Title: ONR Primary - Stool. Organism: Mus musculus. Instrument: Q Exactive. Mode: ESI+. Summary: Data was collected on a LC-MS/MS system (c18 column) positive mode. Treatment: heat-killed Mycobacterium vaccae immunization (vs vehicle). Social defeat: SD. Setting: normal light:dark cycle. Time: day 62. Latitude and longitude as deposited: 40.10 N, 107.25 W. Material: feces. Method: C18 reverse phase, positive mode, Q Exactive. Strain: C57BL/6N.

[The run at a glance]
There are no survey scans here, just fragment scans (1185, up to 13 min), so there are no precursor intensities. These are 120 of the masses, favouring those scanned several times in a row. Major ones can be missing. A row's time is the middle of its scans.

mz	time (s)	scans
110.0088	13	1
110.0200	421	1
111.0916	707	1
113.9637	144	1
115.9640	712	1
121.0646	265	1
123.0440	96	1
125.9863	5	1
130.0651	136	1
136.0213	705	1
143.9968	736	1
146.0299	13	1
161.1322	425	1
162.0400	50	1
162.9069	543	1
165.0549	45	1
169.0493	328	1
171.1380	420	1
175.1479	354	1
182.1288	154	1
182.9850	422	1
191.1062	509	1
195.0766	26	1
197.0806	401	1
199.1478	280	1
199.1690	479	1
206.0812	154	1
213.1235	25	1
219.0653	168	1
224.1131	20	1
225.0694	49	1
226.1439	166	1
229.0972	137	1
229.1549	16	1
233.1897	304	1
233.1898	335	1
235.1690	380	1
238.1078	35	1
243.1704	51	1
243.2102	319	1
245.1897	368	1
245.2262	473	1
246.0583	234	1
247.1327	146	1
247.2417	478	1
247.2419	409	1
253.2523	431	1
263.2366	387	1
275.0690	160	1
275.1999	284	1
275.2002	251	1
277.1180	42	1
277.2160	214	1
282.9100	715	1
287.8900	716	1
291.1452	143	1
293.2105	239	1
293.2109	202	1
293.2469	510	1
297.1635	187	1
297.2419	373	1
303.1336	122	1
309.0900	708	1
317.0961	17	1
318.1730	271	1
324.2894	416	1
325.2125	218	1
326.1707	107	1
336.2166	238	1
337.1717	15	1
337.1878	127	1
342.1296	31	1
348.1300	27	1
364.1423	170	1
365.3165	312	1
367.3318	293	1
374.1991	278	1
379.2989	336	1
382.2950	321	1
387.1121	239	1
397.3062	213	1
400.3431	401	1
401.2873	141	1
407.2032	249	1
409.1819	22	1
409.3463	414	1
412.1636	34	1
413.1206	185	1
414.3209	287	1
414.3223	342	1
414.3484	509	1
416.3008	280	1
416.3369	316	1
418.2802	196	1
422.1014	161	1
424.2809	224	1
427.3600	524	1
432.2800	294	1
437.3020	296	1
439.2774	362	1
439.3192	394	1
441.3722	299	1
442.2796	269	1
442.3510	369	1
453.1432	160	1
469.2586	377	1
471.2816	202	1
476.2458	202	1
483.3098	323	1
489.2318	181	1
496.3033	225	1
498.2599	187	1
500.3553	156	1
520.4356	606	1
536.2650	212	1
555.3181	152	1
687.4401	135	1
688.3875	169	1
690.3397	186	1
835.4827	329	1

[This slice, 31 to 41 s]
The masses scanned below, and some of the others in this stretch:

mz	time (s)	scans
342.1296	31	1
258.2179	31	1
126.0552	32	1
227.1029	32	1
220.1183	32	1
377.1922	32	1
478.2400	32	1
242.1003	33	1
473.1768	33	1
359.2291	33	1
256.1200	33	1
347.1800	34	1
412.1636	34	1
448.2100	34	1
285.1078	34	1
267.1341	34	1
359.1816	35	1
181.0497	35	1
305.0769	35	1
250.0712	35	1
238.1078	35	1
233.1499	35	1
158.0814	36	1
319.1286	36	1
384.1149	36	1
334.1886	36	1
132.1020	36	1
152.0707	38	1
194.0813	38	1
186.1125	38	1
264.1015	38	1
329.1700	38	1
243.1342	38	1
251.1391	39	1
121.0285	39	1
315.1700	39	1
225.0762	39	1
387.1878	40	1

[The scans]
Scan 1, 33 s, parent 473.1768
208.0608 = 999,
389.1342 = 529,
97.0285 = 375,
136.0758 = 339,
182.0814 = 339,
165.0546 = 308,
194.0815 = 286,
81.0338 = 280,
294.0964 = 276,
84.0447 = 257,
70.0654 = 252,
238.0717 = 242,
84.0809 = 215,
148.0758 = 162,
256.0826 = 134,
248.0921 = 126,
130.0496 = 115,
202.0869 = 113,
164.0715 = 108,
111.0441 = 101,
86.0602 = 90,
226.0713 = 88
Fragments: 389.1342 C19H21N2O7+, 208.0608 C10H10NO4+, 182.0814 C9H12NO3+, 165.0546 C9H9O3+, 136.0758 C8H10NO+, 97.0285 C5H5O2+. Ion C20H29N2O11+, likely [M+H]+ of C20H28N2O11; structure open. Confidence 0.96. Likely class: Carboxylic acids and derivatives.
Chance of each structure for C20H28N2O11 [M+H]+: 0.12 O=C(CCC(NCC(=O)C(O)C(O)C(O)CO)C(=O)O)NC(Cc1ccc(O)cc1)C(=O)O (in silico) | 0.88 something else

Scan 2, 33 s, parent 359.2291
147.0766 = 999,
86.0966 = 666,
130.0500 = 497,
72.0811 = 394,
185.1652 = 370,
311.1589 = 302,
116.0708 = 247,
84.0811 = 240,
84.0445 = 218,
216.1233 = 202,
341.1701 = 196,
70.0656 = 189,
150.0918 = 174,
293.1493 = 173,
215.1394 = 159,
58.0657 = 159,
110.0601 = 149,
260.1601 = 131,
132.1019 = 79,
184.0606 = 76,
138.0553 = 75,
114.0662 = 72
Ion C16H31N4O5+, likely [M+H]+ of C16H30N4O5; structure open. Confidence 0.89. Likely class: Polypeptides. A better scan would help confirm this.

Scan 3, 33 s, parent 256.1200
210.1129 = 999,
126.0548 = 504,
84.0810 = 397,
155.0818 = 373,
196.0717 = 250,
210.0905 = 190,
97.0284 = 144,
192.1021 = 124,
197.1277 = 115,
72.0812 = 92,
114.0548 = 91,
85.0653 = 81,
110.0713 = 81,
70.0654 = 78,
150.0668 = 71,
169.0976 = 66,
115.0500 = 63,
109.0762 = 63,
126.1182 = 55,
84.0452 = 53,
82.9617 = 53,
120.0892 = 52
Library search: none. No formula scored well. By mass alone: 110.0713 C5H8N3+, 85.0653 C5H9O+, 84.0810 C5H10N+, 72.0812 C4H10N+, 70.0654 C4H8N+. Possible markers: 84.0810 (lysine or pipecolate immonium).

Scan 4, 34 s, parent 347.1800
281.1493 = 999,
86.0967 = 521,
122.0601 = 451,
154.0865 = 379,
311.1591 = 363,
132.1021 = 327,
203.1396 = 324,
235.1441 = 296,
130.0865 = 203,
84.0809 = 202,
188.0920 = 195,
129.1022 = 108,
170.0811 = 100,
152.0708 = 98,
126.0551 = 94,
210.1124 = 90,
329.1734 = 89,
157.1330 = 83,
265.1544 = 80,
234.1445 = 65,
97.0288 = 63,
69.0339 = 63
Ion formula probably C15H27N2O7+. A better scan would help confirm this. Confidence 0.73.

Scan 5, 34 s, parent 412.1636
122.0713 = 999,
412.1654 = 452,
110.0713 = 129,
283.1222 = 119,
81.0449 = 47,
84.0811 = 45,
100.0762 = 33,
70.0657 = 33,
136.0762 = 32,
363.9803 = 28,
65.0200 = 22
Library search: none. No formula scored well. Losses from the precursor: C5H7NO3 to 283.1222. By mass alone: 122.0713 C6H8N3+, 110.0713 C5H8N3+.

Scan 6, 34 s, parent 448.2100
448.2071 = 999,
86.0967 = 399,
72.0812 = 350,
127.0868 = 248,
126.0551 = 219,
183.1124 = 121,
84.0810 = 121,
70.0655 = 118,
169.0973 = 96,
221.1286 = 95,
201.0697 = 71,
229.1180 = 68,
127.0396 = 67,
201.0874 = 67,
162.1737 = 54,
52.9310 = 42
Ion formula probably C18H31N4O9+. What was isolated is the M+1 isotope of that ion. Confidence 0.60.

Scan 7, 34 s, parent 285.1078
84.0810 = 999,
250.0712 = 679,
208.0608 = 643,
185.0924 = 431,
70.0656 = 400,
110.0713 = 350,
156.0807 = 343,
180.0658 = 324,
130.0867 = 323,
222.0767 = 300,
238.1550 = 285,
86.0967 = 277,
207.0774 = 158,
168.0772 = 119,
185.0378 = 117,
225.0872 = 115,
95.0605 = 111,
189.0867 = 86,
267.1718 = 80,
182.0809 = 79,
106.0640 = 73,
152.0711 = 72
Assigned ions: 250.0712 C12H12NO5+, 208.0608 C10H10NO4+, 185.0924 C8H13N2O3+, 84.0810 C5H10N+. Ion formula probably C12H17N2O6+. Confidence 0.87.

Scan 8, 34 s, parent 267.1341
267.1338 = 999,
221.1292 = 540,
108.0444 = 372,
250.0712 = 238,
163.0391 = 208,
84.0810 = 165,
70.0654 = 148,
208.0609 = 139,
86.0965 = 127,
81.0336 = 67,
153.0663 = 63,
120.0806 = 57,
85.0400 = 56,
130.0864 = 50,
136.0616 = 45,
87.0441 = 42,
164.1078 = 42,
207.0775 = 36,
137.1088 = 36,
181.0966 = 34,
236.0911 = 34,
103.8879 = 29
Ion formula probably C13H19N2O4+. A better scan would help confirm this. Confidence 0.79.

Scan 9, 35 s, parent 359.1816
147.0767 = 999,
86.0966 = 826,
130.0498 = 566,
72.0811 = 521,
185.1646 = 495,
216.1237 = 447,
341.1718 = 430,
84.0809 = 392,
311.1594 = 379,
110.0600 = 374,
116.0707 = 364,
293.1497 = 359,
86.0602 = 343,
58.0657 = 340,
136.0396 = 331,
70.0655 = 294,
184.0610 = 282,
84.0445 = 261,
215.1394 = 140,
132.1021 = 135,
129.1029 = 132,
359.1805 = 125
Ion formula probably C16H27N2O7+. Another ion of the same compound would help confirm this. Confidence 0.59.

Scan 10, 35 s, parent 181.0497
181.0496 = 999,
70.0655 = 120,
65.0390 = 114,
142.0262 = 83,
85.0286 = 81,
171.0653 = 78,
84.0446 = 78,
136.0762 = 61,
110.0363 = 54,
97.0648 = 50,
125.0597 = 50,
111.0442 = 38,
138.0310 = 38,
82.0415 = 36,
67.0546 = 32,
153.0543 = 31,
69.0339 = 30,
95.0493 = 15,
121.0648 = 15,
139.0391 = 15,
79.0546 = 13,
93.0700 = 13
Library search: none. No formula scored well. Losses from the precursor: CO to 153.0543, C2H2O to 139.0391, C3H2O3 to 95.0493. By mass alone: 125.0597 C7H9O2+, 111.0442 C6H7O2+, 85.0286 C4H5O2+, 67.0546 C5H7+, 65.0390 C5H5+.

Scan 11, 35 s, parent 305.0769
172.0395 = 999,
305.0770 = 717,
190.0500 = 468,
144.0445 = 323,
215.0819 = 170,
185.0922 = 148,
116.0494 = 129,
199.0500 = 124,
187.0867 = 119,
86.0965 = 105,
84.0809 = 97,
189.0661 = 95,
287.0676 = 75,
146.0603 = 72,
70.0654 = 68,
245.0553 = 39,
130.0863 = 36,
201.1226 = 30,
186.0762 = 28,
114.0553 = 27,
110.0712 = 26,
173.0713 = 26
Fragment formulas: 215.0819 C12H11N2O2+, 199.0500 C11H7N2O2+, 190.0500 C10H8NO3+, 172.0395 C10H6NO2+, 144.0445 C9H6NO+, 116.0494 C8H6N+. Ion C14H13N2O6+, likely [M+H]+ of C14H12N2O6; structure open. Confidence 0.99. Likely class: Carboxylic acids and derivatives.
Chance of each structure for C14H12N2O6 [M+H]+: 0.18 2-(2-oxo-1,2-dihydroquinoline-4-carboxamido)succinic acid, O=C(O)CC(NC(=O)c1cc(O)nc2ccccc12)C(=O)O | 0.82 something else

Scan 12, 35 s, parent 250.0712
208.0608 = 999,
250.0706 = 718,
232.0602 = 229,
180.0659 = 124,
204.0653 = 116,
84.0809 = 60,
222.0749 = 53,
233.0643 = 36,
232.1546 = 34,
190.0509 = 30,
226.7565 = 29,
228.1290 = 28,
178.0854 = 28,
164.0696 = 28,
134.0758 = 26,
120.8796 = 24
Ion C12H12NO5+, likely [M+H]+ of C12H11NO5; structure open. Confidence 0.84.

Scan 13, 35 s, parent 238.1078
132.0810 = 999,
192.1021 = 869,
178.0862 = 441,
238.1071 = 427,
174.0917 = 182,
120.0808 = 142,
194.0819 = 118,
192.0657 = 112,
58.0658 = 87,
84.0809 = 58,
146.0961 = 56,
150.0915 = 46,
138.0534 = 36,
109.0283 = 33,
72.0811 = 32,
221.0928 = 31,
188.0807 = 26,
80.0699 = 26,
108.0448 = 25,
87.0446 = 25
Fragment formulas: 192.1021 C11H14NO2+, 132.0810 C9H10N+. Ion C12H16NO4+, likely [M+H]+ of C12H15NO4; structure open. Confidence 0.97. Likely class: Carboxylic acids and derivatives.
Chance of each structure for C12H15NO4 [M+H]+: 0.22 2-(2-carboxyethylamino)-3-phenylpropanoic acid, O=C(O)CCNC(Cc1ccccc1)C(=O)O (in silico) | 0.78 something else

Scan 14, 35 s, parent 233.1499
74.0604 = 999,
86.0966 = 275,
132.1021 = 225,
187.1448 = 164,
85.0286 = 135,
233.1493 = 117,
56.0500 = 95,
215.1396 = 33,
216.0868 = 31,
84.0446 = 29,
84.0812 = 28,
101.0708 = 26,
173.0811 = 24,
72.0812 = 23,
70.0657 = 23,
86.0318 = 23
Fragments: 187.1448 C9H19N2O2+, 132.1021 C6H14NO2+, 86.0966 C5H12N+, 74.0604 C3H8NO+. Ion C10H21N2O4+, likely [M+H]+ of C10H20N2O4; structure open. Confidence 0.98. Likely class: Carboxylic acids and derivatives.

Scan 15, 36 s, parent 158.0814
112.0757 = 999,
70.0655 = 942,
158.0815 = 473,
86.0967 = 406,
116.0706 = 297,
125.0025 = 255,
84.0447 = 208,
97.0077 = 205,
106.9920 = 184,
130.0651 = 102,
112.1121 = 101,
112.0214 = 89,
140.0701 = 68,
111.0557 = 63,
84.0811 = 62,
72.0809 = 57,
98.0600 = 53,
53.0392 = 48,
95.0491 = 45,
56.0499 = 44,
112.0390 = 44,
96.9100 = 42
Fragments: 116.0706 C5H10NO2+, 112.0757 C6H10NO+, 86.0967 C5H12N+, 70.0655 C4H8N+. Ion formula C7H12NO3+; adduct and structure open. Confidence 1.00.
Chance of each structure: 0.10 2-(ethylamino)pentanedioic acid, CCNC(CCC(=O)O)C(=O)O as [M+H-H2O]+ | 0.06 1-ethyl-5-oxopyrrolidine-2-carboxylic acid, CCN1C(=O)CCC1C(=O)O as [M+H]+ | 0.84 something else

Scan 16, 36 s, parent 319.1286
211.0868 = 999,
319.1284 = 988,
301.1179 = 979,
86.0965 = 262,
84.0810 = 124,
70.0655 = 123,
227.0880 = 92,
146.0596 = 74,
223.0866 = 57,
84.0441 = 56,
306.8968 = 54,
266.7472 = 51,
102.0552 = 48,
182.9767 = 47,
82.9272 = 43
Assigned ions: 301.1179 C16H17N2O4+, 211.0868 C13H11N2O+, 86.0965 C5H12N+. Ion C16H19N2O5+, likely [M+H]+ of C16H18N2O5; structure open. Confidence 0.78.
Chance of each structure for C16H18N2O5 [M+H]+: 0.11 1-(9H-pyrido[3,4-b]indol-1-yl)pentane-1,2,3,4,5-pentol, OCC(O)C(O)C(O)C(O)c1nccc2c1[nH]c1ccccc12 (in silico) | 0.06 OCc1cc2c([nH]c3ccccc32)c(C(O)C(O)C(O)CO)n1 | 0.04 1-(1H-perimidin-2-yl)pentane-1,2,3,4,5-pentol, OCC(O)C(O)C(O)C(O)C1=Nc2cccc3cccc(c23)N1 | 0.79 something else

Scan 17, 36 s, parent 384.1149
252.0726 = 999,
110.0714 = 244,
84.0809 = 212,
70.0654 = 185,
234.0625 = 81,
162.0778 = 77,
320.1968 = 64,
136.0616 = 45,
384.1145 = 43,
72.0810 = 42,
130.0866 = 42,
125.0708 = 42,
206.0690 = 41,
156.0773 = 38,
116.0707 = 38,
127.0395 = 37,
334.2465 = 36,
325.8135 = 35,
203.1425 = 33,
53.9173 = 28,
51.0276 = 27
S-N6-succinyladenosine, O=C(O)CC(Nc1ncnc2c1ncn2C1OC(CO)C(O)C1O)C(=O)O; C14H17N5O8, [M+H]+. No standard was run. Confidence 0.91. Likely class: Purine nucleosides.
Chance of each structure for C14H17N5O8 [M+H]+: 0.91 S-N6-succinyladenosine, O=C(O)CC(Nc1ncnc2c1ncn2C1OC(CO)C(O)C1O)C(=O)O | 0.09 something else

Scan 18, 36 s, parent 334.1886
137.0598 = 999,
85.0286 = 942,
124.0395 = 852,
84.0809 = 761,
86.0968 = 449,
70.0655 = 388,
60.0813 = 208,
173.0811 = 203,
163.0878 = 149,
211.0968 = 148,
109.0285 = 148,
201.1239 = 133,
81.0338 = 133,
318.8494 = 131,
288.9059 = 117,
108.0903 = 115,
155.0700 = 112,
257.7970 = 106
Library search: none. No formula scored well. By mass alone: 124.0395 C6H6NO2+, 86.0968 C5H12N+, 85.0286 C4H5O2+, 84.0809 C5H10N+, 70.0655 C4H8N+. Possible markers: 86.0968 (leucine or isoleucine immonium), 85.0286 (the acylcarnitine marker), 84.0809 (lysine or pipecolate immonium).

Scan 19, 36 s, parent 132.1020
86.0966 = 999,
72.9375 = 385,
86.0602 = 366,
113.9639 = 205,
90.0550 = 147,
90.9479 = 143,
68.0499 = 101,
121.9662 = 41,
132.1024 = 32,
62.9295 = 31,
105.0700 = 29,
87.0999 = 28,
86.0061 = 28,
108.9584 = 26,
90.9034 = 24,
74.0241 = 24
Fragment formulas: 90.0550 C3H8NO2+, 86.0966 C5H12N+, 86.0602 C4H8NO+, 68.0499 C4H6N+. Ion formula C6H14NO2+; adduct and structure open. Confidence 1.00. Likely class: Carboxylic acids and derivatives. May be an in-source fragment.

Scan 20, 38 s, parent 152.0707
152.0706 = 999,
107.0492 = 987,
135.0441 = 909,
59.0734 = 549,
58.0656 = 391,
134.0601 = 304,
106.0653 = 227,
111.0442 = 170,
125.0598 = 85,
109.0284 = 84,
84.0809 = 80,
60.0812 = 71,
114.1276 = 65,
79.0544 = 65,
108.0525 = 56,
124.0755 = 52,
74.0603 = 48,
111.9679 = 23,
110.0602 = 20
Ion formula C8H10NO2+; adduct and structure open. Confidence 1.00. Likely class: Phenols.

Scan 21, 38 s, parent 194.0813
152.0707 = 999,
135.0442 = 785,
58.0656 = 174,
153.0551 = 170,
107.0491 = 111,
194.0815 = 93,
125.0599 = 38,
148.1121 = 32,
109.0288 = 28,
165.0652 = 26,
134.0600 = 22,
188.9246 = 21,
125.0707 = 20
Fragments: 153.0551 C8H9O3+, 152.0707 C8H10NO2+, 135.0442 C8H7O2+, 58.0656 C3H8N+. Ion formula C10H12NO3+; adduct and structure open. Confidence 1.00.

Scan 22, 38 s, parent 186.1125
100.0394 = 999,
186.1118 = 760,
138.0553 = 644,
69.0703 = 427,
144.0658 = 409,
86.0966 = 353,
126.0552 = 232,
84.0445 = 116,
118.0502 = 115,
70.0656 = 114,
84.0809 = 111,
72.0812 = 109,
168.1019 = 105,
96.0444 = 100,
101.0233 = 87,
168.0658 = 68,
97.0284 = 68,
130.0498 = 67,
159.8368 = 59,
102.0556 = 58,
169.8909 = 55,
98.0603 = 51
Fragments: 138.0553 C7H8NO2+, 100.0394 C4H6NO2+. Ion formula C9H16NO3+; adduct and structure open. Confidence 1.00.

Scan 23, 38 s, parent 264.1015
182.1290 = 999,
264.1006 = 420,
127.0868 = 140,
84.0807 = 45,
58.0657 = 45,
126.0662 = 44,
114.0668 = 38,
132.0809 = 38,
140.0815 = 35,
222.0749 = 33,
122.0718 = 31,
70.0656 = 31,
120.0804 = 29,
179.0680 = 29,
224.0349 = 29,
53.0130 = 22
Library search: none. Ranked ion formulas (unconfirmed): C9H18N3O4S+ 0.17. By mass alone: 127.0868 C6H11N2O+.

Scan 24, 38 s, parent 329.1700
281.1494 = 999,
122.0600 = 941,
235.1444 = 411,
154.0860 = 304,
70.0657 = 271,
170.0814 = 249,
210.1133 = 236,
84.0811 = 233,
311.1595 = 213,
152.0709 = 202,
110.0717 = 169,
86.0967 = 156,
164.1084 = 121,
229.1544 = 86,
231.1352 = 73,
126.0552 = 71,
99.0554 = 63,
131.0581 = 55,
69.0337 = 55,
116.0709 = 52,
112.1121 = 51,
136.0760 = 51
Assigned ions: 281.1494 C14H21N2O4+, 235.1444 C13H19N2O2+, 170.0814 C8H12NO3+, 154.0860 C8H12NO2+, 122.0600 C7H8NO+, 70.0657 C4H8N+. Ion formula C15H25N2O6+; adduct and structure open. Confidence 0.97.

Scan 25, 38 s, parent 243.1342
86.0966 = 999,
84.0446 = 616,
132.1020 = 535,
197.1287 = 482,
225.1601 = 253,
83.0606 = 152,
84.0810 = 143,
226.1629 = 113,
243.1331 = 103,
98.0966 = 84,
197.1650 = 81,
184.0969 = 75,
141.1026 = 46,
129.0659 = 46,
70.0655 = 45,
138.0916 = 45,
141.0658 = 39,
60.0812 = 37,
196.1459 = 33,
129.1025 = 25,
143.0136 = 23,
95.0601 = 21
Fragments: 197.1287 C10H17N2O2+, 132.1020 C6H14NO2+, 129.0659 C5H9N2O2+, 86.0966 C5H12N+, 84.0810 C5H10N+, 84.0446 C4H6NO+. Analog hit: Pyroglutamylvaline | CC(C)C(NC(=O)C1CCC(=O)N1)C(=O)O | [M+H]+ | delta +14.0157 | +CH2. 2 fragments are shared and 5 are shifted. Formula C11H18N2O4, [M+H]+. The formula is firmer than the structure.

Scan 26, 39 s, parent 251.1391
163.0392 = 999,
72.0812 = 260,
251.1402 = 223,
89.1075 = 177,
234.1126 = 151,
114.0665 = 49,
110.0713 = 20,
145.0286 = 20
Peaks explained: 163.0392 C9H7O3+, 89.1075 C4H13N2+, 72.0812 C4H10N+. C13H18N2O3, [M+H]+: Caffeoyl putrescin or an isomer (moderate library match). NCCCCNC(=O)C=Cc1ccc(O)c(O)c1. Class: Phenylpropanoids and polyketides > Cinnamic acids and derivatives.

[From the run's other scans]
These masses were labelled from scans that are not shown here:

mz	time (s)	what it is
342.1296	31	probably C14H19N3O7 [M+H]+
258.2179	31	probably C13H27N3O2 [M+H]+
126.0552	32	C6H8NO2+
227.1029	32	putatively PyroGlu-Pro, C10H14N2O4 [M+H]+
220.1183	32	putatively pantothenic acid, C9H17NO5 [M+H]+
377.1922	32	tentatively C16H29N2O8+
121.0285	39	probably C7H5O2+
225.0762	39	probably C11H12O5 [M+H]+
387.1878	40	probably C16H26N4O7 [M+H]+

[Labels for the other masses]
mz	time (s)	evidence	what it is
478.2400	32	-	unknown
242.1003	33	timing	probably [M+Na]+ of the molecule that gives 220.1183 (putatively pantothenic acid)
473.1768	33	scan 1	probably C20H28N2O11 [M+H]+
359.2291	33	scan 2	probably C16H30N4O5 [M+H]+
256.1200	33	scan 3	unknown
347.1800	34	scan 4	tentatively C15H27N2O7+
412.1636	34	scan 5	unknown
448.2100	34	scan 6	perhaps an isotope peak of C18H31N4O9+
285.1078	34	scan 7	tentatively C12H17N2O6+
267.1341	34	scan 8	tentatively C13H19N2O4+
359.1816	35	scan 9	tentatively C16H27N2O7+
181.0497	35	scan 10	unknown
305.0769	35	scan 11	probably C14H12N2O6 [M+H]+
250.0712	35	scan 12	probably C12H11NO5 [M+H]+
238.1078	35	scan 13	probably C12H15NO4 [M+H]+
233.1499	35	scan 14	probably C10H20N2O4 [M+H]+
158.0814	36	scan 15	C7H12NO3+
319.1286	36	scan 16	probably C16H18N2O5 [M+H]+
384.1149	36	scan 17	S-N6-succinyladenosine, C14H17N5O8 [M+H]+
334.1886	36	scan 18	unknown
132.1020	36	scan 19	C6H14NO2+
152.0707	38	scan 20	C8H10NO2+
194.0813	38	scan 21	C10H12NO3+
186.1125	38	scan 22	C9H16NO3+
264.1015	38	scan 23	unknown
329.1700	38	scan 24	C15H25N2O6+
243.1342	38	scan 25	probably C11H18N2O4 [M+H]+
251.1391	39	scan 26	tentatively Caffeoyl putrescin or an isomer, C13H18N2O3 [M+H]+
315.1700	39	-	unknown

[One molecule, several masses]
- At 32 s, 2 masses probably come from one molecule, putatively pantothenic acid (C9H17NO5): 220.1183 [M+H]+ and 242.1003 [M+Na]+.